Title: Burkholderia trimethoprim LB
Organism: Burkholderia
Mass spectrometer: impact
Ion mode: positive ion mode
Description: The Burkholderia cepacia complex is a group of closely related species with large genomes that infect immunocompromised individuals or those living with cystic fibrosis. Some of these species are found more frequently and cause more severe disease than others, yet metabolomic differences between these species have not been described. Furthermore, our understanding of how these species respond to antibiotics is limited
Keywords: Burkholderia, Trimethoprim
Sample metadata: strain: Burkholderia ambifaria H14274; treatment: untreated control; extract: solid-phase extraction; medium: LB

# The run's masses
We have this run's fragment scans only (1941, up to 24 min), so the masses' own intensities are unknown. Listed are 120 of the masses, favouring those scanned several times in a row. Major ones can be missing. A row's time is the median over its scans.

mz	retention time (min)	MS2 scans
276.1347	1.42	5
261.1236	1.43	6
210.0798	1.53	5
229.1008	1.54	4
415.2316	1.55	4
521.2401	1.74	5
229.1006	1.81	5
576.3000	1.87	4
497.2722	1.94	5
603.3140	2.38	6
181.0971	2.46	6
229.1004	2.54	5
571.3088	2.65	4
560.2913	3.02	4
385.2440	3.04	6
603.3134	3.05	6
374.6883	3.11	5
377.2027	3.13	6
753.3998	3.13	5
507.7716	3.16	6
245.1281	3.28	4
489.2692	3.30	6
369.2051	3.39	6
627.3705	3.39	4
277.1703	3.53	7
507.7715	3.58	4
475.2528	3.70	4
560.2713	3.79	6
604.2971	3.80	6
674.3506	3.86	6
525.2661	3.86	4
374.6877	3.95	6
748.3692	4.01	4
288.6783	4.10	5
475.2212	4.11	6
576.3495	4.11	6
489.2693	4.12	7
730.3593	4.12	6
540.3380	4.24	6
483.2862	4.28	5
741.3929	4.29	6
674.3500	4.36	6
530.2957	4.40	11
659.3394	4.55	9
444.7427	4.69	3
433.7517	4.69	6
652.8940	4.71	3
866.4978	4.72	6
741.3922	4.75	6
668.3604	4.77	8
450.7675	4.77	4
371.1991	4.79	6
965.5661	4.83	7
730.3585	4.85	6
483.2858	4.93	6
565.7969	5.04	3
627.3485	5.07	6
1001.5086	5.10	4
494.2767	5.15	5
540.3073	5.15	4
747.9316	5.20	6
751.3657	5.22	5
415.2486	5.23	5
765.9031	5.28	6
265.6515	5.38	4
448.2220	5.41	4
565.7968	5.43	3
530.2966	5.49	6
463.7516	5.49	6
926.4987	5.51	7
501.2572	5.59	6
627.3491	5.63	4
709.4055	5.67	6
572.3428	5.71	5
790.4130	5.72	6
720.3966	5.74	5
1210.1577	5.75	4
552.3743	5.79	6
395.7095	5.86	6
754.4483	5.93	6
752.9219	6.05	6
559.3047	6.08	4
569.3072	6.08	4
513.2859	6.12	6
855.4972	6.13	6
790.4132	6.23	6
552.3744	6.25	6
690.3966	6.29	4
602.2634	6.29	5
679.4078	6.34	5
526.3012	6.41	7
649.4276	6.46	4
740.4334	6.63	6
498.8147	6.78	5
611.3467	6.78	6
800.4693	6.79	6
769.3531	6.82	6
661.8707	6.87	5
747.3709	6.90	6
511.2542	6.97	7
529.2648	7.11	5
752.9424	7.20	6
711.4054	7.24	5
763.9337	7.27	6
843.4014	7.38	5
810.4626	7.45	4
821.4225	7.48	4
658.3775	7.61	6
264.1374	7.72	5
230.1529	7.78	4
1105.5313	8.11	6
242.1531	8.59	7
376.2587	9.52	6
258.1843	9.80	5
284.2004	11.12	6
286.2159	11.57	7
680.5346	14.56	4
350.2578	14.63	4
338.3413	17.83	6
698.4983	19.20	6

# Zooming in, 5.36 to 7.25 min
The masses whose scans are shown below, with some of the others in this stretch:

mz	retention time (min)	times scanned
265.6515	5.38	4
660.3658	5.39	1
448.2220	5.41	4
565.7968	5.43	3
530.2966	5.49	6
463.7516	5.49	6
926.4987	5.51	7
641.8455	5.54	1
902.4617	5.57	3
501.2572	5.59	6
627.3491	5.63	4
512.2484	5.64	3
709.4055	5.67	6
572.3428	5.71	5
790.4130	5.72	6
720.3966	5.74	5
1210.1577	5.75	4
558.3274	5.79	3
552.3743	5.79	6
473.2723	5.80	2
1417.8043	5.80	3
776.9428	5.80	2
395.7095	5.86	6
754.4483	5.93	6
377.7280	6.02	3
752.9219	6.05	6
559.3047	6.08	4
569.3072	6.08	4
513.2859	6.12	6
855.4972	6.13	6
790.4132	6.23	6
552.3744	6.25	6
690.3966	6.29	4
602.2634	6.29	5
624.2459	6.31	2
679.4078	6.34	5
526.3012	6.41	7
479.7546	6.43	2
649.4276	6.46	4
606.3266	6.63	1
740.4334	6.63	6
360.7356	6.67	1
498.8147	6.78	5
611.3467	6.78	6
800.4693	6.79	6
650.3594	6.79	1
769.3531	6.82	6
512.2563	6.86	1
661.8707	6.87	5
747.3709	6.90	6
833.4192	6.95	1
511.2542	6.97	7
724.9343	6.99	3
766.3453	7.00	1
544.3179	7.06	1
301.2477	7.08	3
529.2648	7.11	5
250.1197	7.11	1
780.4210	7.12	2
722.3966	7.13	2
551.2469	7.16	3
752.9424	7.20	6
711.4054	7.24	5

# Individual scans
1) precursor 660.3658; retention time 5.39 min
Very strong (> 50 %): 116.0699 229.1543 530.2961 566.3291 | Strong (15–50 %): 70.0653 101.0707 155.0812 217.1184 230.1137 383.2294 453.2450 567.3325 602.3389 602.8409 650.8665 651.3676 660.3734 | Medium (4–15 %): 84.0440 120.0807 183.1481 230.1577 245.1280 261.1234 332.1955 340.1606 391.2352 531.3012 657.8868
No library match. No confident formula. Low-mass fragments fit 120.0807 C8H10N+, 116.0699 C5H10NO2+, 101.0707 C4H9N2O+, 84.0440 C4H6NO+, 70.0653 C4H8N+. Often a marker: 70.0653 (proline immonium); isomers are possible.

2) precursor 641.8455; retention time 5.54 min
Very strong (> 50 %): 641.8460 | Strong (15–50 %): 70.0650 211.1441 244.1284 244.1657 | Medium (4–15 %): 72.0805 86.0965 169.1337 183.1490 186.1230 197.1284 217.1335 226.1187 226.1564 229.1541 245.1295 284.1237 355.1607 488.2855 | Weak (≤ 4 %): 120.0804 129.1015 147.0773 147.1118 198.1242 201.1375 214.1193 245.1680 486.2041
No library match. No confident formula. Low-mass fragments fit 169.1337 C9H17N2O+, 147.1118 C6H15N2O2+, 120.0804 C8H10N+, 86.0965 C5H12N+, 72.0805 C4H10N+, 70.0650 C4H8N+. Often a marker: 86.0965 (leucine or isoleucine immonium), 70.0650 (proline immonium); isomers are possible.

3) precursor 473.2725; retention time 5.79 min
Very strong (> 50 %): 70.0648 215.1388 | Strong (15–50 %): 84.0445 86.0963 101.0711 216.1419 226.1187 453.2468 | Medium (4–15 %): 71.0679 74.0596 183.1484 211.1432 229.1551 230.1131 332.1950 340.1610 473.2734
Ion C25H37N4O5+, likely [M+H]+ of C25H36N4O5; structure open. Estimated probability 0.82. Class: Polypeptides. This scan alone may not settle the call.
Possible structures for C25H36N4O5 [M+H]+ (probability):
  8% CCC(C)C(NC(=O)C1CCCN1C(=O)C1CCCN1C(=O)C(N)Cc1ccccc1)C(=O)O (in silico)
  4% CC(C)CC(NC(=O)C1CCCN1C(=O)C1CCCN1C(=O)C(N)Cc1ccccc1)C(=O)O (in silico)
  88% other
Annotated peaks:
  473.2734 precursor
  332.1950 C18H26N3O3+
  230.1131 C9H16N3O4+
  226.1187 C10H16N3O3+
  215.1388 C10H19N2O3+
  211.1432 C11H19N2O2+
  101.0711 C4H9N2O+
  86.0963 C5H12N+
  84.0445 C4H6NO+
  74.0596 C3H8NO+
  70.0648 C4H8N+

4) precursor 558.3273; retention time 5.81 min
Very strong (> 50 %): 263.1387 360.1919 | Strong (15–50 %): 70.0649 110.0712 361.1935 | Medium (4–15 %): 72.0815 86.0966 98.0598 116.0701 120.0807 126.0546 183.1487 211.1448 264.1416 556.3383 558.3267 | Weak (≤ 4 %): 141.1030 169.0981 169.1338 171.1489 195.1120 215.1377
[M+H]+ of C29H43N5O6; probably CC(C)C(N)C(=O)NC(C(=O)N1CCCC1C(=O)N1CCCC1C(=O)NC(Cc1ccccc1)C(=O)O)C(C)C or a near isomer. Estimated probability 0.77.
Annotated peaks:
  558.3267 precursor
  360.1919 C19H26N3O4+
  263.1387 C14H19N2O3+
  211.1448 C11H19N2O2+
  126.0546 C6H8NO2+
  120.0807 C8H10N+
  116.0701 C5H10NO2+
  110.0712 C5H8N3+
  98.0598 C5H8NO+
  86.0966 C5H12N+
  72.0815 C4H10N+
  70.0649 C4H8N+

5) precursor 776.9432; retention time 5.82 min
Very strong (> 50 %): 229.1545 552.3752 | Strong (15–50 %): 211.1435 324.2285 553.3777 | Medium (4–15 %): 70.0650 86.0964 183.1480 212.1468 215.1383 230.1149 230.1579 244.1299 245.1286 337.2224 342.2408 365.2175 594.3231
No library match. No confident formula. Low-mass fragments fit 86.0964 C5H12N+, 70.0650 C4H8N+.

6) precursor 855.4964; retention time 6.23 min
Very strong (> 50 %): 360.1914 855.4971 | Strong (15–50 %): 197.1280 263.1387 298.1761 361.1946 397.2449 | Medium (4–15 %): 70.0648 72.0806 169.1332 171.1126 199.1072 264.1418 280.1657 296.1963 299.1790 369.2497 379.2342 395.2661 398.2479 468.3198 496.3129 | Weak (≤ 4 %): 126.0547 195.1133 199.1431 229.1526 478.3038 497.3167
[M+H]+ of C43H66N8O10; a weak lead is CC(C)C(NC(=O)C(NC(=O)C1CCCN1C(=O)C(N)C(C)O)C(C)C)C(=O)NC(C(=O)N1CCCC1C(=O)N1CCCC1C(=O)NC(Cc1ccccc1)C(=O)O)C(C)C or something close to it. Estimated probability 0.52. Class: Polypeptides.
Possible structures for C43H66N8O10 [M+H]+ (probability):
  31% CC(C)C(NC(=O)C(NC(=O)C1CCCN1C(=O)C(N)C(C)O)C(C)C)C(=O)NC(C(=O)N1CCCC1C(=O)N1CCCC1C(=O)NC(Cc1ccccc1)C(=O)O)C(C)C
  69% other
Annotated peaks:
  855.4971 precursor
  296.1963 C15H26N3O3+
  280.1657 C14H22N3O3+
  263.1387 C14H19N2O3+
  199.1072 C9H15N2O3+
  197.1280 C10H17N2O2+
  171.1126 C8H15N2O2+
  169.1332 C9H17N2O+
  72.0806 C4H10N+
  70.0648 C4H8N+

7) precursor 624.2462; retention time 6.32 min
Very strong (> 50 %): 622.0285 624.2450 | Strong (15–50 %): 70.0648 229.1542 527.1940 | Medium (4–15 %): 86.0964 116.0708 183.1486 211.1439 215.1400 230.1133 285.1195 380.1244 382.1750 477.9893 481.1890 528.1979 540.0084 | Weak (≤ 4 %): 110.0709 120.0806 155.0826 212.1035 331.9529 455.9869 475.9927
Ion C29H39N5NaO7S+, likely [M+Na]+ of C29H39N5O7S; structure open. Estimated probability 0.96.
Annotated peaks:
  624.2450 precursor
  230.1133 C9H16N3O4+
  215.1400 C13H20NaO+
  211.1439 C11H19N2O2+
  116.0708 C5H10NO2+
  110.0709 C5H8N3+
  86.0964 C5H12N+
  70.0648 C4H8N+

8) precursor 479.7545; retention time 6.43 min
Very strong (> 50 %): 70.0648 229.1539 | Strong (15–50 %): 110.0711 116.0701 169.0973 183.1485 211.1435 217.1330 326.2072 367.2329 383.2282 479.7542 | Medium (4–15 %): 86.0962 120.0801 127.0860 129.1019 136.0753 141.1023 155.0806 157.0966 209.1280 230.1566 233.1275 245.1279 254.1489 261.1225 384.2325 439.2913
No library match. No confident formula. Low-mass fragments fit 141.1023 C7H13N2O+, 120.0801 C8H10N+, 116.0701 C5H10NO2+, 86.0962 C5H12N+, 70.0648 C4H8N+. Often a marker: 70.0648 (proline immonium); isomers are possible.

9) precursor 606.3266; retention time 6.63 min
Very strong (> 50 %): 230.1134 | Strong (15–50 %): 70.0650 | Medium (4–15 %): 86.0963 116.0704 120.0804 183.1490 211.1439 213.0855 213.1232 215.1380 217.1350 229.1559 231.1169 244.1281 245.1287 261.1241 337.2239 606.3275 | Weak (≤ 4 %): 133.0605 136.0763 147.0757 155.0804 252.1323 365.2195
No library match. No confident formula. Low-mass fragments fit 116.0704 C5H10NO2+, 86.0963 C5H12N+, 70.0650 C4H8N+. Often a marker: 70.0650 (proline immonium); isomers are possible.

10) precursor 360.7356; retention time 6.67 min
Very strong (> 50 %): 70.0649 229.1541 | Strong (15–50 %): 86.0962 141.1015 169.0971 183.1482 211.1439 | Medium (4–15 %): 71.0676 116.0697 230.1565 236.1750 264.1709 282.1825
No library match. No confident formula. Low-mass fragments fit 116.0697 C5H10NO2+, 86.0962 C5H12N+, 70.0649 C4H8N+. Often a marker: 86.0962 (leucine or isoleucine immonium), 70.0649 (proline immonium); isomers are possible.

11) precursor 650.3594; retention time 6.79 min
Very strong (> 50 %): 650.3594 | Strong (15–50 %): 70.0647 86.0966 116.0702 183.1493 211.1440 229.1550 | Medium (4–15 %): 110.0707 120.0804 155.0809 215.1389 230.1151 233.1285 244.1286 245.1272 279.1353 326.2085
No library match. No confident formula. Low-mass fragments fit 120.0804 C8H10N+, 116.0702 C5H10NO2+, 110.0707 C5H8N3+, 86.0966 C5H12N+, 70.0647 C4H8N+. Often a marker: 120.0804 (phenylalanine immonium), 110.0707 (histidine immonium), 86.0966 (leucine or isoleucine immonium); isomers are possible.

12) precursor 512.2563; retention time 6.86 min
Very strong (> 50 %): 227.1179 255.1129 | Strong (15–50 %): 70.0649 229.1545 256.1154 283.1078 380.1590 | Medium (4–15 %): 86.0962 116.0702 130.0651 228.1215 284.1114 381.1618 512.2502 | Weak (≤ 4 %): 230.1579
Ion C27H35N4O6+, likely [M+H]+ of C27H34N4O6; structure open. The selected precursor is its M+1 isotope peak. Estimated probability 0.84.

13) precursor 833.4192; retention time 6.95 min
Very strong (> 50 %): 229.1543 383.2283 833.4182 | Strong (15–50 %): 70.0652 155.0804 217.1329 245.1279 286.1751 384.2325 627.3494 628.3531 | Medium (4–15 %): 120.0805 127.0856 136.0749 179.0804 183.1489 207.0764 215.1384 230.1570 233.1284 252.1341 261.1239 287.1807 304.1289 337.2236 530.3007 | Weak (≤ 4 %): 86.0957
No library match. No confident formula. Low-mass fragments fit 120.0805 C8H10N+, 70.0652 C4H8N+. Often a marker: 70.0652 (proline immonium); isomers are possible.

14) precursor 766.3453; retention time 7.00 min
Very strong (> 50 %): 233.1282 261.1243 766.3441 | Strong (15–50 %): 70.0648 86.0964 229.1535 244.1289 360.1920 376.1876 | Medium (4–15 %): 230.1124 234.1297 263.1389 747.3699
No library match. No confident formula. Low-mass fragments fit 86.0964 C5H12N+, 70.0648 C4H8N+. Often a marker: 86.0964 (leucine or isoleucine immonium), 70.0648 (proline immonium); isomers are possible.

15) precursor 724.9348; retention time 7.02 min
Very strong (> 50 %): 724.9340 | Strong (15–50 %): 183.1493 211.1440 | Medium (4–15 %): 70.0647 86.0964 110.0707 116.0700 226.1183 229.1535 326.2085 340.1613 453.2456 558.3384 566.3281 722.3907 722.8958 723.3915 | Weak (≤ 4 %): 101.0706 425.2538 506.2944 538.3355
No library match. No confident formula. Low-mass fragments fit 116.0700 C5H10NO2+, 110.0707 C5H8N3+, 101.0706 C4H9N2O+, 86.0964 C5H12N+, 70.0647 C4H8N+. Often a marker: 110.0707 (histidine immonium), 86.0964 (leucine or isoleucine immonium), 70.0647 (proline immonium); isomers are possible.

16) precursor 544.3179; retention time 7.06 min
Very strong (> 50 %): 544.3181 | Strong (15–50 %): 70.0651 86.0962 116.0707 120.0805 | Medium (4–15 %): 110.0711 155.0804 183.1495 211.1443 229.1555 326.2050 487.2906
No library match. Candidate ion formulas, none certain: C30H46N3O4S+, score 0.09. Low-mass fragments fit 120.0805 C8H10N+, 116.0707 C5H10NO2+, 86.0962 C5H12N+, 70.0651 C4H8N+. Often a marker: 120.0805 (phenylalanine immonium), 86.0962 (leucine or isoleucine immonium), 70.0651 (proline immonium); isomers are possible.

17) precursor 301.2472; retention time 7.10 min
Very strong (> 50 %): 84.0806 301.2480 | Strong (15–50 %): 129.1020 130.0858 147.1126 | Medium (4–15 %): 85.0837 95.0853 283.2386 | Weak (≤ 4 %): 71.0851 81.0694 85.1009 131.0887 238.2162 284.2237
Tentatively Lys-C10:0, CCCCCCCCCC(=O)NC(CCCCN)C(=O)O (C16H32N2O3, [M+H]+). Estimated probability 0.66.
Possible structures for C16H32N2O3 [M+H]+ (probability):
  66% Lys-C10:0, CCCCCCCCCC(=O)NC(CCCCN)C(=O)O
  34% other
Annotated peaks:
  301.2480 precursor
  283.2386 C16H31N2O2+ loss of H2O
  147.1126 C6H15N2O2+
  130.0858 C6H12NO2+
  129.1020 C6H13N2O+
  95.0853 C7H11+
  84.0806 C5H10N+

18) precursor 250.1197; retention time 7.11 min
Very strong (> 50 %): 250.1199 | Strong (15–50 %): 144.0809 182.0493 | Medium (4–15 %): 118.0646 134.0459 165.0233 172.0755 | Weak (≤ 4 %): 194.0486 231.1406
Tentative composition C15H17NNaO+. This ion alone may not settle the call.

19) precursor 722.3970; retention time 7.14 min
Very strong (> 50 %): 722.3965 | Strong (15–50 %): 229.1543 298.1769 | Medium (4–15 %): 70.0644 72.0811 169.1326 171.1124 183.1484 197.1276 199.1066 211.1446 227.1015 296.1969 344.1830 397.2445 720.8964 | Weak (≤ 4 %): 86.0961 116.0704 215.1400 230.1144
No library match. No confident formula. Low-mass fragments fit 116.0704 C5H10NO2+, 86.0961 C5H12N+, 72.0811 C4H10N+, 70.0644 C4H8N+. Often a marker: 86.0961 (leucine or isoleucine immonium), 70.0644 (proline immonium); isomers are possible.

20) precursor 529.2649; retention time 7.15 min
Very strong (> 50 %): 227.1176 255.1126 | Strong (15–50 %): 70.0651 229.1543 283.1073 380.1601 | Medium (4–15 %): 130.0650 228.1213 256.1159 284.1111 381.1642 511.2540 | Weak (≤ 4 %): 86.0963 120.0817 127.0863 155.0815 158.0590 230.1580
Ion C27H37N4O7+, likely [M+H]+ of C27H36N4O7; structure open. This ion alone may not settle the call. Estimated probability 0.80.
Annotated peaks:
  511.2540 C27H35N4O6+ loss of H2O
  380.1601 C21H22N3O4+
  283.1073 C16H15N2O3+
  255.1126 C15H15N2O2+
  227.1176 C14H15N2O+
  130.0650 C9H8N+
  70.0651 C4H8N+

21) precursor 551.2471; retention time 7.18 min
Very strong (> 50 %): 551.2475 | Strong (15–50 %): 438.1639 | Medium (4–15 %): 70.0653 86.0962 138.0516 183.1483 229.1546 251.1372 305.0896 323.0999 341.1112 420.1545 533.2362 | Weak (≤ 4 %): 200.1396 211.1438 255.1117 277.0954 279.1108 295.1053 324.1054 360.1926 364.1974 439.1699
Comes out with scan 20, and together they fit one molecule, C27H36N4O7, as [M+H]+ there and [M+Na]+ here. So this ion is probably C27H36N4NaO7+.
Annotated peaks:
  551.2475 precursor
  533.2362 C27H34N4NaO6+ loss of H2O
  364.1974 C20H27N3NaO2+
  323.0999 C16H16N2NaO4+
  305.0896 C16H14N2NaO3+
  295.1053 C15H16N2NaO3+
  255.1117 C15H15N2O2+
  211.1438 C11H19N2O2+
  86.0962 C5H12N+
  70.0653 C4H8N+

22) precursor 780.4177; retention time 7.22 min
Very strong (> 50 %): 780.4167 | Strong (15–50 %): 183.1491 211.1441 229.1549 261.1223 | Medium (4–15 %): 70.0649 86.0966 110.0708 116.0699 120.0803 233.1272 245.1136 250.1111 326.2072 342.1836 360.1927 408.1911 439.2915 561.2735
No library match. No confident formula. Low-mass fragments fit 120.0803 C8H10N+, 116.0699 C5H10NO2+, 110.0708 C5H8N3+, 86.0966 C5H12N+, 70.0649 C4H8N+. Often a marker: 120.0803 (phenylalanine immonium), 110.0708 (histidine immonium), 86.0966 (leucine or isoleucine immonium); isomers are possible.

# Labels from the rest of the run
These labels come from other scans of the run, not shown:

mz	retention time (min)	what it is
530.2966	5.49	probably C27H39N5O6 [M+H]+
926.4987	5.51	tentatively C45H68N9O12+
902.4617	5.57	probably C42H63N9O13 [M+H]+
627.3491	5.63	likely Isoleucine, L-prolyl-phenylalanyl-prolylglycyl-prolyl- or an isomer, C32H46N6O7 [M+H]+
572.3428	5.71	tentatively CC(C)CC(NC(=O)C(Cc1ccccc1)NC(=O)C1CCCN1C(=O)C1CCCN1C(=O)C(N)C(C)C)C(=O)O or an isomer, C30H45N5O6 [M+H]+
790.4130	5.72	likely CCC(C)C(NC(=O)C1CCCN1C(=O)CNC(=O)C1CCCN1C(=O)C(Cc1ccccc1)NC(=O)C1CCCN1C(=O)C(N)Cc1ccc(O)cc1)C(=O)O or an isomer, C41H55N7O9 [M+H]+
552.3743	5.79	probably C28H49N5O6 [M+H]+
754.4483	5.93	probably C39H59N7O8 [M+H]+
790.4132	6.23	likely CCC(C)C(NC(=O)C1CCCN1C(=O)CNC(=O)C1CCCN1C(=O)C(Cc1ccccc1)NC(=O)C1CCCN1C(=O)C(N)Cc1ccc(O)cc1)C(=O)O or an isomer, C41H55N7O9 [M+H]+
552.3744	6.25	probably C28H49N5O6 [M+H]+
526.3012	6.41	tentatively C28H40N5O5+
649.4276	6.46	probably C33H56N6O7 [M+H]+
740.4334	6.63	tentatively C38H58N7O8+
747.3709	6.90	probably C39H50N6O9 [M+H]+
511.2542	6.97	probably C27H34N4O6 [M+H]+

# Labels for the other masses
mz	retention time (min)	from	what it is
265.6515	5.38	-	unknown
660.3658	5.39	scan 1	unknown
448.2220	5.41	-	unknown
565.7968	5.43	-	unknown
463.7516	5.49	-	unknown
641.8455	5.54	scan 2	unknown
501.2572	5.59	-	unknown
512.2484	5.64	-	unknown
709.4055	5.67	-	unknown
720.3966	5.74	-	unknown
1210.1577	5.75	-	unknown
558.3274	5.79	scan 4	likely CC(C)C(N)C(=O)NC(C(=O)N1CCCC1C(=O)N1CCCC1C(=O)NC(Cc1ccccc1)C(=O)O)C(C)C or an isomer, C29H43N5O6 [M+H]+
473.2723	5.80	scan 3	probably C25H36N4O5 [M+H]+
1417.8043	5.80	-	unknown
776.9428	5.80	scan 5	unknown
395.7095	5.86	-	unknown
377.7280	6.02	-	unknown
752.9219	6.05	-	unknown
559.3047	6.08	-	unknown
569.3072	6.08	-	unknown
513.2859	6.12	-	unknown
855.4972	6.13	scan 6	tentatively CC(C)C(NC(=O)C(NC(=O)C1CCCN1C(=O)C(N)C(C)O)C(C)C)C(=O)NC(C(=O)N1CCCC1C(=O)N1CCCC1C(=O)NC(Cc1ccccc1)C(=O)O)C(C)C or an isomer, C43H66N8O10 [M+H]+
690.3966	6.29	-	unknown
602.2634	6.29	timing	probably [M+H]+ of the molecule that gives 624.2459 (C29H39N5O7S)
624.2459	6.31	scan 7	probably C29H39N5O7S [M+Na]+
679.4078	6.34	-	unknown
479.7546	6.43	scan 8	unknown
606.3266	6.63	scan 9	unknown
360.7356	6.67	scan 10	unknown
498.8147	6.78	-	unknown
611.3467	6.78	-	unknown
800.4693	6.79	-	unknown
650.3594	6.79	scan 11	unknown
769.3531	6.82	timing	probably [M+Na]+ of the molecule that gives 747.3709 (C39H50N6O9)
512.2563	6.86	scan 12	perhaps an isotope peak of C27H35N4O6+
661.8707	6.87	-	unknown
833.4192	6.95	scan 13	unknown
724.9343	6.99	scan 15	unknown
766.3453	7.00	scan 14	unknown
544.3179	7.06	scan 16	unknown
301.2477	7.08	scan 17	tentatively Lys-C10:0, C16H32N2O3 [M+H]+
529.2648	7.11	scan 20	probably C27H36N4O7 [M+H]+
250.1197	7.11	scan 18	tentatively C15H17NNaO+
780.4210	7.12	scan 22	unknown
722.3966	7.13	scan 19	unknown
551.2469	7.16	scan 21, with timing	probably [M+Na]+ of the molecule that gives 529.2648 (C27H36N4O7)
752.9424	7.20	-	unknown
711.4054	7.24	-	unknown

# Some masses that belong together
- At 6.31 min, 2 masses probably come from one molecule, C29H39N5O7S: 624.2459 [M+Na]+ and 602.2634 [M+H]+.
- At 6.90 min, 2 masses probably come from one molecule, C39H50N6O9: 747.3709 [M+H]+ and 769.3531 [M+Na]+.
- At 7.11 min, 2 masses probably come from one molecule, C27H36N4O7: 529.2648 [M+H]+ and 551.2469 [M+Na]+.